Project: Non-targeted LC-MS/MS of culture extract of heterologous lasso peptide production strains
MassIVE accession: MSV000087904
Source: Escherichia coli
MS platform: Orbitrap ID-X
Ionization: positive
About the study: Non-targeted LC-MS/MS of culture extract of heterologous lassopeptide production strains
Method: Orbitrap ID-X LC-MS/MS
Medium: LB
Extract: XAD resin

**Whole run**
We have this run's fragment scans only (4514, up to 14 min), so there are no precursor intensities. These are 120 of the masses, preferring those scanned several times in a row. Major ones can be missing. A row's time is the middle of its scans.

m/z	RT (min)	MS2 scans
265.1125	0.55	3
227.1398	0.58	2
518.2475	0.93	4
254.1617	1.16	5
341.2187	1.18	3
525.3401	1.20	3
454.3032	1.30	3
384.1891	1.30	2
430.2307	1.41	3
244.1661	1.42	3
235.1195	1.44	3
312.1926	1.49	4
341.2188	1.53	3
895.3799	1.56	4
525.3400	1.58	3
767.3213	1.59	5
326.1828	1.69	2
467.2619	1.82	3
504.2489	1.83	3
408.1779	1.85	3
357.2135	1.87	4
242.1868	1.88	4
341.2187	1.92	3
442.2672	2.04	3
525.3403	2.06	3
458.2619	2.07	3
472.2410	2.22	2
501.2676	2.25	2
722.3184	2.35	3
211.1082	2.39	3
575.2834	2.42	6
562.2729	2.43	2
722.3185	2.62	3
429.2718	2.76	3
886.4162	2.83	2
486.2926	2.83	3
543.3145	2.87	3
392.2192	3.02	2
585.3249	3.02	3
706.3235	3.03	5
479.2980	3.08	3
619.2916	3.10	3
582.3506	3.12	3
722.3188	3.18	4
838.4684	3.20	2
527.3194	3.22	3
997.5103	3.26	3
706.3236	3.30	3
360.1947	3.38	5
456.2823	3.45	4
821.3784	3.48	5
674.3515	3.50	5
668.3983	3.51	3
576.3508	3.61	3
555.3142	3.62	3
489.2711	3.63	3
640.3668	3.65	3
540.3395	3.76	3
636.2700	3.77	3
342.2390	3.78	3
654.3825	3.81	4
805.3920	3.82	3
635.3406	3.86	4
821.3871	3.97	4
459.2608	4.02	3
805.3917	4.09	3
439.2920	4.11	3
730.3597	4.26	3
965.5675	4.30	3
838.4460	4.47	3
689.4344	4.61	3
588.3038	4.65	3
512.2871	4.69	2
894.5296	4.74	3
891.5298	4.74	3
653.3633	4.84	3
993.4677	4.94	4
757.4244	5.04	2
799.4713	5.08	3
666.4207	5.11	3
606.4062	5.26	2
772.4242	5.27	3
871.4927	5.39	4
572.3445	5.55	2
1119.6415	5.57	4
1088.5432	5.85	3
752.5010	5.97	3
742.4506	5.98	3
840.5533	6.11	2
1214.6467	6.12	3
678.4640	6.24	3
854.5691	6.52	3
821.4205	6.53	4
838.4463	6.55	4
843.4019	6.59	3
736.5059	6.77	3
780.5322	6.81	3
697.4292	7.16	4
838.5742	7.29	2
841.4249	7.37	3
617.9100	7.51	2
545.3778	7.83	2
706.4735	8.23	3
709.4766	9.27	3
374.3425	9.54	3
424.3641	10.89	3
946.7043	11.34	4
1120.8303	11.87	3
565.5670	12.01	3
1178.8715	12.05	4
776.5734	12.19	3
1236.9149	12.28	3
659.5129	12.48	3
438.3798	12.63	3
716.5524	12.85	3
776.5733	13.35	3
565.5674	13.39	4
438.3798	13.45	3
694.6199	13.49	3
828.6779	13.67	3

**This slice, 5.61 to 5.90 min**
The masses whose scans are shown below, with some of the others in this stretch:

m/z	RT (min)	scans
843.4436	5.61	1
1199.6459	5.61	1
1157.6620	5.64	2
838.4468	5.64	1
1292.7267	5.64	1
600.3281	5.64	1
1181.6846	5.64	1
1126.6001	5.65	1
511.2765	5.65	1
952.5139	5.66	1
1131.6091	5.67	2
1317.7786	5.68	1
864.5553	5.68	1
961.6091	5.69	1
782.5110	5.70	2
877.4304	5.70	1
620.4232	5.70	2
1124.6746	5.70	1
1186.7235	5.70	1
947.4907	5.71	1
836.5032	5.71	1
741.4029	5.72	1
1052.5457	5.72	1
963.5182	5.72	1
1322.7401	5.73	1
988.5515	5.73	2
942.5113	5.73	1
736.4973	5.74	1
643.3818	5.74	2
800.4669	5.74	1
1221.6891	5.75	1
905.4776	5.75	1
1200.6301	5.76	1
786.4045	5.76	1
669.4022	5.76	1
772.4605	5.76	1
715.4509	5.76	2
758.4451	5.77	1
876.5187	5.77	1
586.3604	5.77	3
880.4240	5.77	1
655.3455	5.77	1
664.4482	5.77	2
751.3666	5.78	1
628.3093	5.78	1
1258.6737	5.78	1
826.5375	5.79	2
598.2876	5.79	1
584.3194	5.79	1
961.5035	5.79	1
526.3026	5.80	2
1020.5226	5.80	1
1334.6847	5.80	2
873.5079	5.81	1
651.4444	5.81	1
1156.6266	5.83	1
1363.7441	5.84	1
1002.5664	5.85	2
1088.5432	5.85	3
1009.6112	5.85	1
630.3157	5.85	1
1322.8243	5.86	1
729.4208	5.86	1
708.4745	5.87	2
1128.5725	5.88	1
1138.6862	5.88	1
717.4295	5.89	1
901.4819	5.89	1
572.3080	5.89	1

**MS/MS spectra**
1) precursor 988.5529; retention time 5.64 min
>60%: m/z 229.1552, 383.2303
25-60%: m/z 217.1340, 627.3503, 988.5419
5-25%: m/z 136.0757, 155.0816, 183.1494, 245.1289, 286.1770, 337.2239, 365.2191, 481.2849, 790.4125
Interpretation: Ion C51H74N9O11+, likely [M+H]+ of C51H73N9O11; structure open.
Peak formulas, by exact mass:
- m/z 136.0757 C8H10NO+
- m/z 155.0816 C7H11N2O2+
- m/z 183.1494 C10H19N2O+
- m/z 217.1340 C13H17N2O+
- m/z 229.1552 C11H21N2O3+
- m/z 245.1289 C14H17N2O2+
- m/z 337.2239 C17H29N4O3+
- m/z 481.2849 C32H37N2O2+
- m/z 988.5419 C51H74N9O11+ (precursor)

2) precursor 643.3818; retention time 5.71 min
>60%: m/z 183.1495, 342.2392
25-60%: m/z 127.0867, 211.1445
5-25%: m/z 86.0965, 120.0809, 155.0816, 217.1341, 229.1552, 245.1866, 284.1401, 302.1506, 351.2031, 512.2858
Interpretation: Ion C33H51N6O7+, likely [M+H]+ of C33H50N6O7; structure open. Likely class: Polypeptides.
Chance of each structure for C33H50N6O7 [M+H]+:
- CCC(C)C(NC(=O)C(NC(=O)C1CCCN1C(=O)C(Cc1ccccc1)NC(=O)C1CCCN1C(=O)CN)C(C)CC)C(=O)O, p=0.09
- CCC(C)C(NC(=O)C1CCCN1C(=O)C(Cc1ccccc1)NC(=O)C1CCCN1C(=O)CN)C(=O)NC(CC(C)C)C(=O)O, p=0.03
- something else, p=0.88
Peak formulas, by exact mass:
- m/z 86.0965 C5H12N+
- m/z 120.0809 C8H10N+
- m/z 127.0867 C6H11N2O+
- m/z 155.0816 C7H11N2O2+
- m/z 183.1495 C10H19N2O+
- m/z 211.1445 C11H19N2O2+
- m/z 217.1341 C13H17N2O+
- m/z 229.1552 C11H21N2O3+
- m/z 245.1866 C12H25N2O3+
- m/z 284.1401 C16H18N3O2+
- m/z 302.1506 C16H20N3O3+
- m/z 342.2392 C17H32N3O4+
- m/z 351.2031 C17H27N4O4+
- m/z 512.2858 C27H38N5O5+

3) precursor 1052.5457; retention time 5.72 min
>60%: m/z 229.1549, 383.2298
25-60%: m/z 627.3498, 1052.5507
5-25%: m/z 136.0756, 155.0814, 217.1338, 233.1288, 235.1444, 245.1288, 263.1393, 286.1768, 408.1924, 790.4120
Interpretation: Low-mass fragments fit 136.0756 C8H10NO+. Often a marker: 136.0756 (tyrosine immonium); isomers are possible.

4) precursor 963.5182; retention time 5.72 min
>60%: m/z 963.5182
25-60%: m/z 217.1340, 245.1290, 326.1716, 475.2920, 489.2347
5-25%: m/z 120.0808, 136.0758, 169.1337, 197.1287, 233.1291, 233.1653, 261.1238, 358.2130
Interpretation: Ion C49H71N8O12+, likely [M+H]+ of C49H70N8O12; structure open.
Peak formulas, by exact mass:
- m/z 120.0808 C8H10N+
- m/z 136.0758 C8H10NO+
- m/z 169.1337 C9H17N2O+
- m/z 197.1287 C10H17N2O2+
- m/z 217.1340 C13H17N2O+
- m/z 233.1291 C13H17N2O2+
- m/z 233.1653 C14H21N2O+
- m/z 245.1290 C14H17N2O2+
- m/z 261.1238 C14H17N2O3+
- m/z 358.2130 C20H28N3O3+
- m/z 963.5182 C49H71N8O12+ (precursor)

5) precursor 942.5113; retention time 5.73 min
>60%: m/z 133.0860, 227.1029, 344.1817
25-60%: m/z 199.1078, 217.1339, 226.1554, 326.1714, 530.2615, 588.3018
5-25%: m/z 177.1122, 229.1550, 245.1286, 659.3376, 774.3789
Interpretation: Tentative composition C49H68N9O10+. Another ion of the same compound would help confirm this.
Peak formulas, by exact mass:
- m/z 199.1078 C9H15N2O3+
- m/z 217.1339 C13H17N2O+
- m/z 226.1554 C11H20N3O2+
- m/z 227.1029 C10H15N2O4+
- m/z 229.1550 C11H21N2O3+
- m/z 245.1286 C14H17N2O2+

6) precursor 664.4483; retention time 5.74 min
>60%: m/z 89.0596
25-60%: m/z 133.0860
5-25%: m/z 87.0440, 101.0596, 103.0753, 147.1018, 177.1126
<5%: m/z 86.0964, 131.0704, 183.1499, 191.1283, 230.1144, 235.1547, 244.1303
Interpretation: Tentative composition C30H66NO14+.
Peak formulas, by exact mass:
- m/z 87.0440 C4H7O2+
- m/z 89.0596 C4H9O2+
- m/z 101.0596 C5H9O2+
- m/z 103.0753 C5H11O2+
- m/z 131.0704 C6H11O3+
- m/z 133.0860 C6H13O3+
- m/z 147.1018 C7H15O3+
- m/z 177.1126 C8H17O4+
- m/z 191.1283 C9H19O4+

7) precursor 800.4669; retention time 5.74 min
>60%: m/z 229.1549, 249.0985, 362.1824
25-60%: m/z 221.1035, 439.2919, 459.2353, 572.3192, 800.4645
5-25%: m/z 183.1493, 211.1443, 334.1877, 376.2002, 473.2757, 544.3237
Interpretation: Ion C39H62N9O9+, likely [M+H]+ of C39H61N9O9; structure open.
Peak formulas, by exact mass:
- m/z 183.1493 C10H19N2O+
- m/z 211.1443 C11H19N2O2+
- m/z 221.1035 C10H13N4O2+
- m/z 229.1549 C11H21N2O3+
- m/z 249.0985 C11H13N4O3+
- m/z 376.2002 C19H22N9+
- m/z 572.3192 C28H42N7O6+
- m/z 800.4645 C39H62N9O9+ (precursor)

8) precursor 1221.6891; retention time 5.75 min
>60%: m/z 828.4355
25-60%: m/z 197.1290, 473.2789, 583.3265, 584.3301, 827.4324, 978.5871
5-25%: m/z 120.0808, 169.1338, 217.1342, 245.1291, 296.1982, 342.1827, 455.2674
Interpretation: Low-mass fragments fit 169.1338 C9H17N2O+, 120.0808 C8H10N+. Often a marker: 120.0808 (phenylalanine immonium); isomers are possible.

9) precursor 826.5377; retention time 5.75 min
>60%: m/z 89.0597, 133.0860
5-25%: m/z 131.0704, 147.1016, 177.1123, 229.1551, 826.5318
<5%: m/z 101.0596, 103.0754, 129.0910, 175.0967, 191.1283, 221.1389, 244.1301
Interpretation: Ion C37H80NO18+, likely [M+NH4]+ of C37H76O18; structure open. Likely class: Organooxygen compounds.
Peak formulas, by exact mass:
- m/z 89.0597 C4H9O2+
- m/z 101.0596 C5H9O2+
- m/z 131.0704 C6H11O3+
- m/z 133.0860 C6H13O3+
- m/z 147.1016 C7H15O3+
- m/z 175.0967 C8H15O4+
- m/z 177.1123 C8H17O4+
- m/z 221.1389 C10H21O5+
- m/z 826.5318 C37H80NO18+ (precursor)

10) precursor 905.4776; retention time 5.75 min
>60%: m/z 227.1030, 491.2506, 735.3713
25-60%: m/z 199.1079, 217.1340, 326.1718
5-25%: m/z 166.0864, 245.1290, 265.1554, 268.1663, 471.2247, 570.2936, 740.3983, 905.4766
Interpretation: [M+H]+ of C46H64N8O11; a weak lead is CC(NC(=O)C(N)C(C)C)C(=O)N1CCCC1C(=O)NC(Cc1ccccc1)C(=O)N1CCCC1C(=O)NC(CCC(=O)O)C(=O)NC(C(=O)NC(Cc1ccccc1)C(=O)O)C(C)C or something close to it. Likely class: Carboxylic acids and derivatives.
Chance of each structure for C46H64N8O11 [M+H]+:
- CC(NC(=O)C(N)C(C)C)C(=O)N1CCCC1C(=O)NC(Cc1ccccc1)C(=O)N1CCCC1C(=O)NC(CCC(=O)O)C(=O)NC(C(=O)NC(Cc1ccccc1)C(=O)O)C(C)C, p=0.24
- something else, p=0.76
Peak formulas, by exact mass:
- m/z 166.0864 C9H12NO2+
- m/z 199.1079 C9H15N2O3+
- m/z 217.1340 C13H17N2O+
- m/z 227.1030 C10H15N2O4+
- m/z 245.1290 C14H17N2O2+
- m/z 265.1554 C14H21N2O3+
- m/z 268.1663 C13H22N3O3+
- m/z 905.4766 C46H65N8O11+ (precursor)

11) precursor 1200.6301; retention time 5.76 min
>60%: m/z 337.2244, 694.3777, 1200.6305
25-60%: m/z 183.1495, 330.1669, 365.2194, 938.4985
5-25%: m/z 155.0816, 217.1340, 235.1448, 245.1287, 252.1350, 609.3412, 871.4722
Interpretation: Low-mass fragments fit 155.0816 C7H11N2O2+.

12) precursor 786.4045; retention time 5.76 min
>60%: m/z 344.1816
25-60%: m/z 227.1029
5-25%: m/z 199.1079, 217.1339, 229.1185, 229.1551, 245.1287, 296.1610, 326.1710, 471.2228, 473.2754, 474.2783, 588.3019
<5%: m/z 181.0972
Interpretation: Ion C38H56N7O11+, likely [M+H]+ of C38H55N7O11; structure open.
Peak formulas, by exact mass:
- m/z 181.0972 C9H13N2O2+
- m/z 199.1079 C9H15N2O3+
- m/z 217.1339 C13H17N2O+
- m/z 227.1029 C10H15N2O4+
- m/z 229.1185 C10H17N2O4+
- m/z 229.1551 C11H21N2O3+
- m/z 245.1287 C14H17N2O2+
- m/z 326.1710 C15H24N3O5+
- m/z 474.2783 C17H40N5O10+

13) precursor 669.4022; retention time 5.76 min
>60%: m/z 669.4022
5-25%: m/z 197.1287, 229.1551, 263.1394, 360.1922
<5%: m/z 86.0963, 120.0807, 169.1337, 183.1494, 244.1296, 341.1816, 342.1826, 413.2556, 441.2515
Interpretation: Low-mass fragments fit 169.1337 C9H17N2O+, 120.0807 C8H10N+, 86.0963 C5H12N+. Often a marker: 120.0807 (phenylalanine immonium), 86.0963 (leucine or isoleucine immonium); isomers are possible.

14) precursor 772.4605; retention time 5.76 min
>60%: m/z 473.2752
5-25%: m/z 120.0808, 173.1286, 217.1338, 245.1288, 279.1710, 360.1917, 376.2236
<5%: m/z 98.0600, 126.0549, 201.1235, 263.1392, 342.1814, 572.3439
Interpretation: Ion C39H62N7O9+, likely [M+H]+ of C39H61N7O9; structure open. Likely class: Polypeptides.
Peak formulas, by exact mass:
- m/z 120.0808 C8H10N+
- m/z 173.1286 C8H17N2O2+
- m/z 201.1235 C9H17N2O3+
- m/z 217.1338 C13H17N2O+
- m/z 245.1288 C14H17N2O2+
- m/z 279.1710 C15H23N2O3+
- m/z 342.1814 C19H24N3O3+
- m/z 572.3439 C30H46N5O6+

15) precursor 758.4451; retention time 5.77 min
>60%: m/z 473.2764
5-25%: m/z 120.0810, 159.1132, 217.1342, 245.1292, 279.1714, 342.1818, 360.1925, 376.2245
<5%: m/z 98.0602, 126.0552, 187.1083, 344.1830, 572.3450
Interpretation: Low-mass fragments fit 159.1132 C7H15N2O2+, 120.0810 C8H10N+.

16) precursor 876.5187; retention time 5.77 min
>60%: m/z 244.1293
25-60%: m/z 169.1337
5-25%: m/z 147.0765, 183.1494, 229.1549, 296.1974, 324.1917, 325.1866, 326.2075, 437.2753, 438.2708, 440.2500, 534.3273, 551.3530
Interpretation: Low-mass fragments fit 169.1337 C9H17N2O+, 147.0765 C5H11N2O3+.

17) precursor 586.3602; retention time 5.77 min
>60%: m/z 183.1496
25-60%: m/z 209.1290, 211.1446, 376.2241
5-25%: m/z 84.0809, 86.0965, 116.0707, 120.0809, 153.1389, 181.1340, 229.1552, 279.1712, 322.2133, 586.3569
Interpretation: Ion C31H48N5O6+, likely [M+H]+ of C31H47N5O6; structure open. Likely class: Polypeptides.
Chance of each structure for C31H47N5O6 [M+H]+:
- CCC(C)C(N)C(=O)N1CCCC1C(=O)N1CCCC1C(=O)NC(CC(C)C)C(=O)NC(Cc1ccccc1)C(=O)O (in silico), p=0.08
- CC(C)CC(N)C(=O)N1CCCC1C(=O)N1CCCC1C(=O)NC(CC(C)C)C(=O)NC(Cc1ccccc1)C(=O)O (in silico), p=0.05
- something else, p=0.87
Peak formulas, by exact mass:
- m/z 84.0809 C5H10N+
- m/z 86.0965 C5H12N+
- m/z 116.0707 C5H10NO2+
- m/z 120.0809 C8H10N+
- m/z 153.1389 C9H17N2+
- m/z 181.1340 C10H17N2O+
- m/z 183.1496 C10H19N2O+
- m/z 209.1290 C11H17N2O2+
- m/z 211.1446 C11H19N2O2+
- m/z 229.1552 C11H21N2O3+
- m/z 279.1712 C15H23N2O3+
- m/z 322.2133 C17H28N3O3+
- m/z 376.2241 C20H30N3O4+
- m/z 586.3569 C31H48N5O6+ (precursor)

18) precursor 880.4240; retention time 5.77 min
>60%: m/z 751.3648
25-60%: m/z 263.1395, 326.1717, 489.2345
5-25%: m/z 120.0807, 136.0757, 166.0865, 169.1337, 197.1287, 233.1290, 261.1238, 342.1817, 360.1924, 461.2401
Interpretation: Tentative composition C47H58N7O10+.
Peak formulas, by exact mass:
- m/z 120.0807 C8H10N+
- m/z 136.0757 C8H10NO+
- m/z 166.0865 C9H12NO2+
- m/z 169.1337 C9H17N2O+
- m/z 197.1287 C10H17N2O2+
- m/z 233.1290 C13H17N2O2+
- m/z 261.1238 C14H17N2O3+
- m/z 263.1395 C14H19N2O3+
- m/z 342.1817 C19H24N3O3+
- m/z 751.3648 C38H51N6O10+

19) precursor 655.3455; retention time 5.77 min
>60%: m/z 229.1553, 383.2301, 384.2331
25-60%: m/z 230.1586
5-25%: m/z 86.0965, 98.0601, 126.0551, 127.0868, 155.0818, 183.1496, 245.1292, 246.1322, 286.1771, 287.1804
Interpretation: Low-mass fragments fit 155.0818 C7H11N2O2+, 127.0868 C6H11N2O+, 126.0551 C6H8NO2+, 98.0601 C5H8NO+, 86.0965 C5H12N+.

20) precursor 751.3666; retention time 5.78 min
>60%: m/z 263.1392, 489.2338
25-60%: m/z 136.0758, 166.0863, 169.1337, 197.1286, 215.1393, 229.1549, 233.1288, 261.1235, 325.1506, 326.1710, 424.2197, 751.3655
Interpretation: [M+H]+ of C38H50N6O10; a weak lead is CC(C)C(NC(=O)C1CCCN1C(=O)C(N)Cc1ccc(O)cc1)C(=O)NC(CCC(=O)O)C(=O)N1CCCC1C(=O)NC(Cc1ccccc1)C(=O)O or something close to it. Likely class: Carboxylic acids and derivatives.
Chance of each structure for C38H50N6O10 [M+H]+:
- CC(C)C(NC(=O)C1CCCN1C(=O)C(N)Cc1ccc(O)cc1)C(=O)NC(CCC(=O)O)C(=O)N1CCCC1C(=O)NC(Cc1ccccc1)C(=O)O, p=0.45
- something else, p=0.55
Peak formulas, by exact mass:
- m/z 136.0758 C8H10NO+
- m/z 166.0863 C9H12NO2+
- m/z 169.1337 C9H17N2O+
- m/z 197.1286 C10H17N2O2+
- m/z 215.1393 C10H19N2O3+
- m/z 229.1549 C11H21N2O3+
- m/z 233.1288 C13H17N2O2+
- m/z 261.1235 C14H17N2O3+
- m/z 263.1392 C14H19N2O3+
- m/z 326.1710 C15H24N3O5+
- m/z 489.2338 C24H33N4O7+
- m/z 751.3655 C38H51N6O10+ (precursor)

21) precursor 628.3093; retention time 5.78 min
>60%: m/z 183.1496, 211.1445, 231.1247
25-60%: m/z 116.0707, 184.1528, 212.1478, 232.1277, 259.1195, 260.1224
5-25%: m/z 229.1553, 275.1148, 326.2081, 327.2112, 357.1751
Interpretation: Ion C30H42N7O8+, likely [M+H]+ of C30H41N7O8; structure open.
Peak formulas, by exact mass:
- m/z 116.0707 C5H10NO2+
- m/z 183.1496 C10H19N2O+
- m/z 211.1445 C11H19N2O2+
- m/z 229.1553 C11H21N2O3+
- m/z 231.1247 C12H15N4O+
- m/z 259.1195 C13H15N4O2+
- m/z 260.1224 C8H16N6O4+•
- m/z 275.1148 C13H15N4O3+
- m/z 327.2112 C25H27+
- m/z 357.1751 C13H23N7O5+•

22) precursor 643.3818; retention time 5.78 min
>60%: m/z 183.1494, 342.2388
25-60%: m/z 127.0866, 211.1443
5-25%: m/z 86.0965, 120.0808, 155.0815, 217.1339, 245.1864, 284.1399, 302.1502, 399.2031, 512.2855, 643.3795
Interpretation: [M+H]+ of C33H50N6O7; a weak lead is CCC(C)C(NC(=O)C1CCCN1C(=O)C(Cc1ccccc1)NC(=O)C1CCCN1C(=O)CN)C(=O)NC(CC(C)C)C(=O)O or something close to it. Likely class: Polypeptides.
Chance of each structure for C33H50N6O7 [M+H]+:
- CCC(C)C(NC(=O)C1CCCN1C(=O)C(Cc1ccccc1)NC(=O)C1CCCN1C(=O)CN)C(=O)NC(CC(C)C)C(=O)O, p=0.18
- CCC(C)C(NC(=O)C(NC(=O)C1CCCN1C(=O)C(Cc1ccccc1)NC(=O)C1CCCN1C(=O)CN)C(C)CC)C(=O)O, p=0.10
- CC(C)CC(NC(=O)C(CC(C)C)NC(=O)C1CCCN1C(=O)C(Cc1ccccc1)NC(=O)C1CCCN1C(=O)CN)C(=O)O (in silico), p=0.03
- something else, p=0.69
Peak formulas, by exact mass:
- m/z 86.0965 C5H12N+
- m/z 120.0808 C8H10N+
- m/z 127.0866 C6H11N2O+
- m/z 155.0815 C7H11N2O2+
- m/z 183.1494 C10H19N2O+
- m/z 211.1443 C11H19N2O2+
- m/z 217.1339 C13H17N2O+
- m/z 245.1864 C12H25N2O3+
- m/z 284.1399 C16H18N3O2+
- m/z 302.1502 C16H20N3O3+
- m/z 342.2388 C17H32N3O4+
- m/z 399.2031 C21H27N4O4+
- m/z 512.2855 C27H38N5O5+
- m/z 643.3795 C33H51N6O7+ (precursor)

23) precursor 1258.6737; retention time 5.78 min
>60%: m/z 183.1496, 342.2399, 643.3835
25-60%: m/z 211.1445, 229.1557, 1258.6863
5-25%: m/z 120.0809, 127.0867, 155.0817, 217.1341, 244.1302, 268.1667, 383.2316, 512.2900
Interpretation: Low-mass fragments fit 155.0817 C7H11N2O2+, 127.0867 C6H11N2O+, 120.0809 C8H10N+.

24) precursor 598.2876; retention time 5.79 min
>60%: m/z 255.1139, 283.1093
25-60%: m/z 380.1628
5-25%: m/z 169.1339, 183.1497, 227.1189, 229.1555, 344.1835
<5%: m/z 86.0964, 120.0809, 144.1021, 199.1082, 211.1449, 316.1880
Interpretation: Ion C30H40N5O8+, likely [M+H]+ of C30H39N5O8; structure open.
Peak formulas, by exact mass:
- m/z 169.1339 C9H17N2O+
- m/z 183.1497 C10H19N2O+
- m/z 227.1189 C14H15N2O+
- m/z 229.1555 C11H21N2O3+
- m/z 255.1139 C15H15N2O2+
- m/z 380.1628 C23H24O5+•

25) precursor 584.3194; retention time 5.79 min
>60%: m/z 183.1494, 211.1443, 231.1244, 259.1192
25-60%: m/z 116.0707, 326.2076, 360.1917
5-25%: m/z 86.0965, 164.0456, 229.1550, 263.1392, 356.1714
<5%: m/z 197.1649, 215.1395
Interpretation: Tentative composition C29H42N7O6+.
Peak formulas, by exact mass:
- m/z 86.0965 C5H12N+
- m/z 116.0707 C5H10NO2+
- m/z 164.0456 C7H6N3O2+
- m/z 183.1494 C10H19N2O+
- m/z 197.1649 C11H21N2O+
- m/z 211.1443 C11H19N2O2+
- m/z 215.1395 C10H19N2O3+
- m/z 229.1550 C11H21N2O3+
- m/z 231.1244 C12H15N4O+
- m/z 259.1192 C13H15N4O2+
- m/z 263.1392 C14H19N2O3+
- m/z 356.1714 C18H22N5O3+
- m/z 360.1917 C19H26N3O4+

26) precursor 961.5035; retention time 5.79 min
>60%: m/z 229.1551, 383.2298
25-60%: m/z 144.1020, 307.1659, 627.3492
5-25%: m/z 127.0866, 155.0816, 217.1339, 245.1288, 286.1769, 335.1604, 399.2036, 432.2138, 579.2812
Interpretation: Ion C49H69N8O12+, likely [M+H]+ of C49H68N8O12; structure open. Likely class: Carboxylic acids and derivatives.
Peak formulas, by exact mass:
- m/z 127.0866 C6H11N2O+
- m/z 144.1020 C7H14NO2+
- m/z 155.0816 C7H11N2O2+
- m/z 217.1339 C13H17N2O+
- m/z 229.1551 C11H21N2O3+
- m/z 245.1288 C14H17N2O2+

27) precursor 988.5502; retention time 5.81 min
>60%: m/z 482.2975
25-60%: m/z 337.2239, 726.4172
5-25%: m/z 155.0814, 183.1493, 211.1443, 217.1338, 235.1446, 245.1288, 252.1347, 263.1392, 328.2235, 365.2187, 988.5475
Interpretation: Ion C51H74N9O11+, likely [M+H]+ of C51H73N9O11; structure open.
Peak formulas, by exact mass:
- m/z 155.0814 C7H11N2O2+
- m/z 183.1493 C10H19N2O+
- m/z 211.1443 C11H19N2O2+
- m/z 217.1338 C13H17N2O+
- m/z 235.1446 C13H19N2O2+
- m/z 245.1288 C14H17N2O2+
- m/z 252.1347 C12H18N3O3+
- m/z 263.1392 C14H19N2O3+
- m/z 988.5475 C51H74N9O11+ (precursor)

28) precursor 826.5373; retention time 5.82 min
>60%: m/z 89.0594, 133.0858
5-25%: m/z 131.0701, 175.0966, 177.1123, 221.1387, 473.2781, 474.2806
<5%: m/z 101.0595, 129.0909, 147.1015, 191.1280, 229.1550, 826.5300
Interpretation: Ion C37H80NO18+, likely [M+NH4]+ of C37H76O18; structure open. Likely class: Organooxygen compounds.
Peak formulas, by exact mass:
- m/z 89.0594 C4H9O2+
- m/z 101.0595 C5H9O2+
- m/z 131.0701 C6H11O3+
- m/z 133.0858 C6H13O3+
- m/z 147.1015 C7H15O3+
- m/z 175.0966 C8H15O4+
- m/z 177.1123 C8H17O4+
- m/z 221.1387 C10H21O5+
- m/z 826.5300 C37H80NO18+ (precursor)

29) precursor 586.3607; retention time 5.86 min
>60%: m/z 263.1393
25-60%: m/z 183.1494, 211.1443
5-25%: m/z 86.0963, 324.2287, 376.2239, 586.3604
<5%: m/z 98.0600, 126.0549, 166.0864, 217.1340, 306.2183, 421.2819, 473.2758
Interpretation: [M+H]+ of C31H47N5O6; a weak lead is CC(C)CC(N)C(=O)N1CCCC1C(=O)NC(CC(C)C)C(=O)N1CCCC1C(=O)NC(Cc1ccccc1)C(=O)O or something close to it.
Chance of each structure for C31H47N5O6 [M+H]+:
- CC(C)CC(N)C(=O)N1CCCC1C(=O)NC(CC(C)C)C(=O)N1CCCC1C(=O)NC(Cc1ccccc1)C(=O)O, p=0.34
- something else, p=0.66
Peak formulas, by exact mass:
- m/z 86.0963 C5H12N+
- m/z 183.1494 C10H19N2O+
- m/z 211.1443 C11H19N2O2+
- m/z 263.1393 C14H19N2O3+
- m/z 324.2287 C17H30N3O3+
- m/z 376.2239 C20H30N3O4+
- m/z 586.3604 C31H48N5O6+ (precursor)

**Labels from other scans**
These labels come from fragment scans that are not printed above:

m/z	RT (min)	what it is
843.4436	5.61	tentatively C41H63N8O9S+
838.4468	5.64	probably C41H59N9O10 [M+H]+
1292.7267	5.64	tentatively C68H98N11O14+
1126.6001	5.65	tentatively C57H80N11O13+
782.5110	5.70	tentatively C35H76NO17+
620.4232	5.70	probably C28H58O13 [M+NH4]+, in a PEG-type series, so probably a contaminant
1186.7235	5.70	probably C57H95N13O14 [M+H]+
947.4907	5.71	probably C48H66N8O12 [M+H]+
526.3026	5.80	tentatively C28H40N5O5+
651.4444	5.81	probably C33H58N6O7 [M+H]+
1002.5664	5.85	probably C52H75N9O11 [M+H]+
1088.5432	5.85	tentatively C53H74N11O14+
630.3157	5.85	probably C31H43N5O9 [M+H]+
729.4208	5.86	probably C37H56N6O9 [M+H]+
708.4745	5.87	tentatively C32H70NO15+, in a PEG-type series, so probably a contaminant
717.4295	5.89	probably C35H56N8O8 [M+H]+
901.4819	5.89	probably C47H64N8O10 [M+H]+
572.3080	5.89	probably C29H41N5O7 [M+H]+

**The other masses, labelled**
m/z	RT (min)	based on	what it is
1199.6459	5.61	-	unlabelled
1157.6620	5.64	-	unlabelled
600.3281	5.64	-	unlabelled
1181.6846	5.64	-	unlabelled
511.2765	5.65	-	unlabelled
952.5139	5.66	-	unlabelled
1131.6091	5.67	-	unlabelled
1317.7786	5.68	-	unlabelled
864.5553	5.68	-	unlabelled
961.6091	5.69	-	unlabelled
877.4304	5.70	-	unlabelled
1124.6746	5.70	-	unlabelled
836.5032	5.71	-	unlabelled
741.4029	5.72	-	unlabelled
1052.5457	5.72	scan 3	unlabelled
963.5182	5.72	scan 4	probably C49H70N8O12 [M+H]+
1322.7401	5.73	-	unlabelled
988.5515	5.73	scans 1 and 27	probably C51H73N9O11 [M+H]+
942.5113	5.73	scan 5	tentatively C49H68N9O10+
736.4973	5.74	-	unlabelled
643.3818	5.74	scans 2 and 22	tentatively CCC(C)C(NC(=O)C1CCCN1C(=O)C(Cc1ccccc1)NC(=O)C1CCCN1C(=O)CN)C(=O)NC(CC(C)C)C(=O)O or an isomer, C33H50N6O7 [M+H]+
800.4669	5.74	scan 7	probably C39H61N9O9 [M+H]+
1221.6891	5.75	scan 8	unlabelled
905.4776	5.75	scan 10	tentatively CC(NC(=O)C(N)C(C)C)C(=O)N1CCCC1C(=O)NC(Cc1ccccc1)C(=O)N1CCCC1C(=O)NC(CCC(=O)O)C(=O)NC(C(=O)NC(Cc1ccccc1)C(=O)O)C(C)C or an isomer, C46H64N8O11 [M+H]+
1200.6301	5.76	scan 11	unlabelled
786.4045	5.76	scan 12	probably C38H55N7O11 [M+H]+
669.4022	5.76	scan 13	unlabelled
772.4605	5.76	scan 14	probably C39H61N7O9 [M+H]+
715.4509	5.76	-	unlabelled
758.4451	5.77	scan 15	unlabelled
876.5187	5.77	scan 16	unlabelled
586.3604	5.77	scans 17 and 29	tentatively CC(C)CC(N)C(=O)N1CCCC1C(=O)NC(CC(C)C)C(=O)N1CCCC1C(=O)NC(Cc1ccccc1)C(=O)O or an isomer, C31H47N5O6 [M+H]+
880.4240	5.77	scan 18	tentatively C47H58N7O10+
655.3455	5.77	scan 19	unlabelled
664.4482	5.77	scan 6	tentatively C30H66NO14+, in a PEG-type series, so probably a contaminant
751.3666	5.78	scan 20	tentatively CC(C)C(NC(=O)C1CCCN1C(=O)C(N)Cc1ccc(O)cc1)C(=O)NC(CCC(=O)O)C(=O)N1CCCC1C(=O)NC(Cc1ccccc1)C(=O)O or an isomer, C38H50N6O10 [M+H]+
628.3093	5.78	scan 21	probably C30H41N7O8 [M+H]+
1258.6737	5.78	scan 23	unlabelled
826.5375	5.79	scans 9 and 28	probably C37H76O18 [M+NH4]+
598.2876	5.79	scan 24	probably C30H39N5O8 [M+H]+
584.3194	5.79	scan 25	tentatively C29H42N7O6+
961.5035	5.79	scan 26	probably C49H68N8O12 [M+H]+
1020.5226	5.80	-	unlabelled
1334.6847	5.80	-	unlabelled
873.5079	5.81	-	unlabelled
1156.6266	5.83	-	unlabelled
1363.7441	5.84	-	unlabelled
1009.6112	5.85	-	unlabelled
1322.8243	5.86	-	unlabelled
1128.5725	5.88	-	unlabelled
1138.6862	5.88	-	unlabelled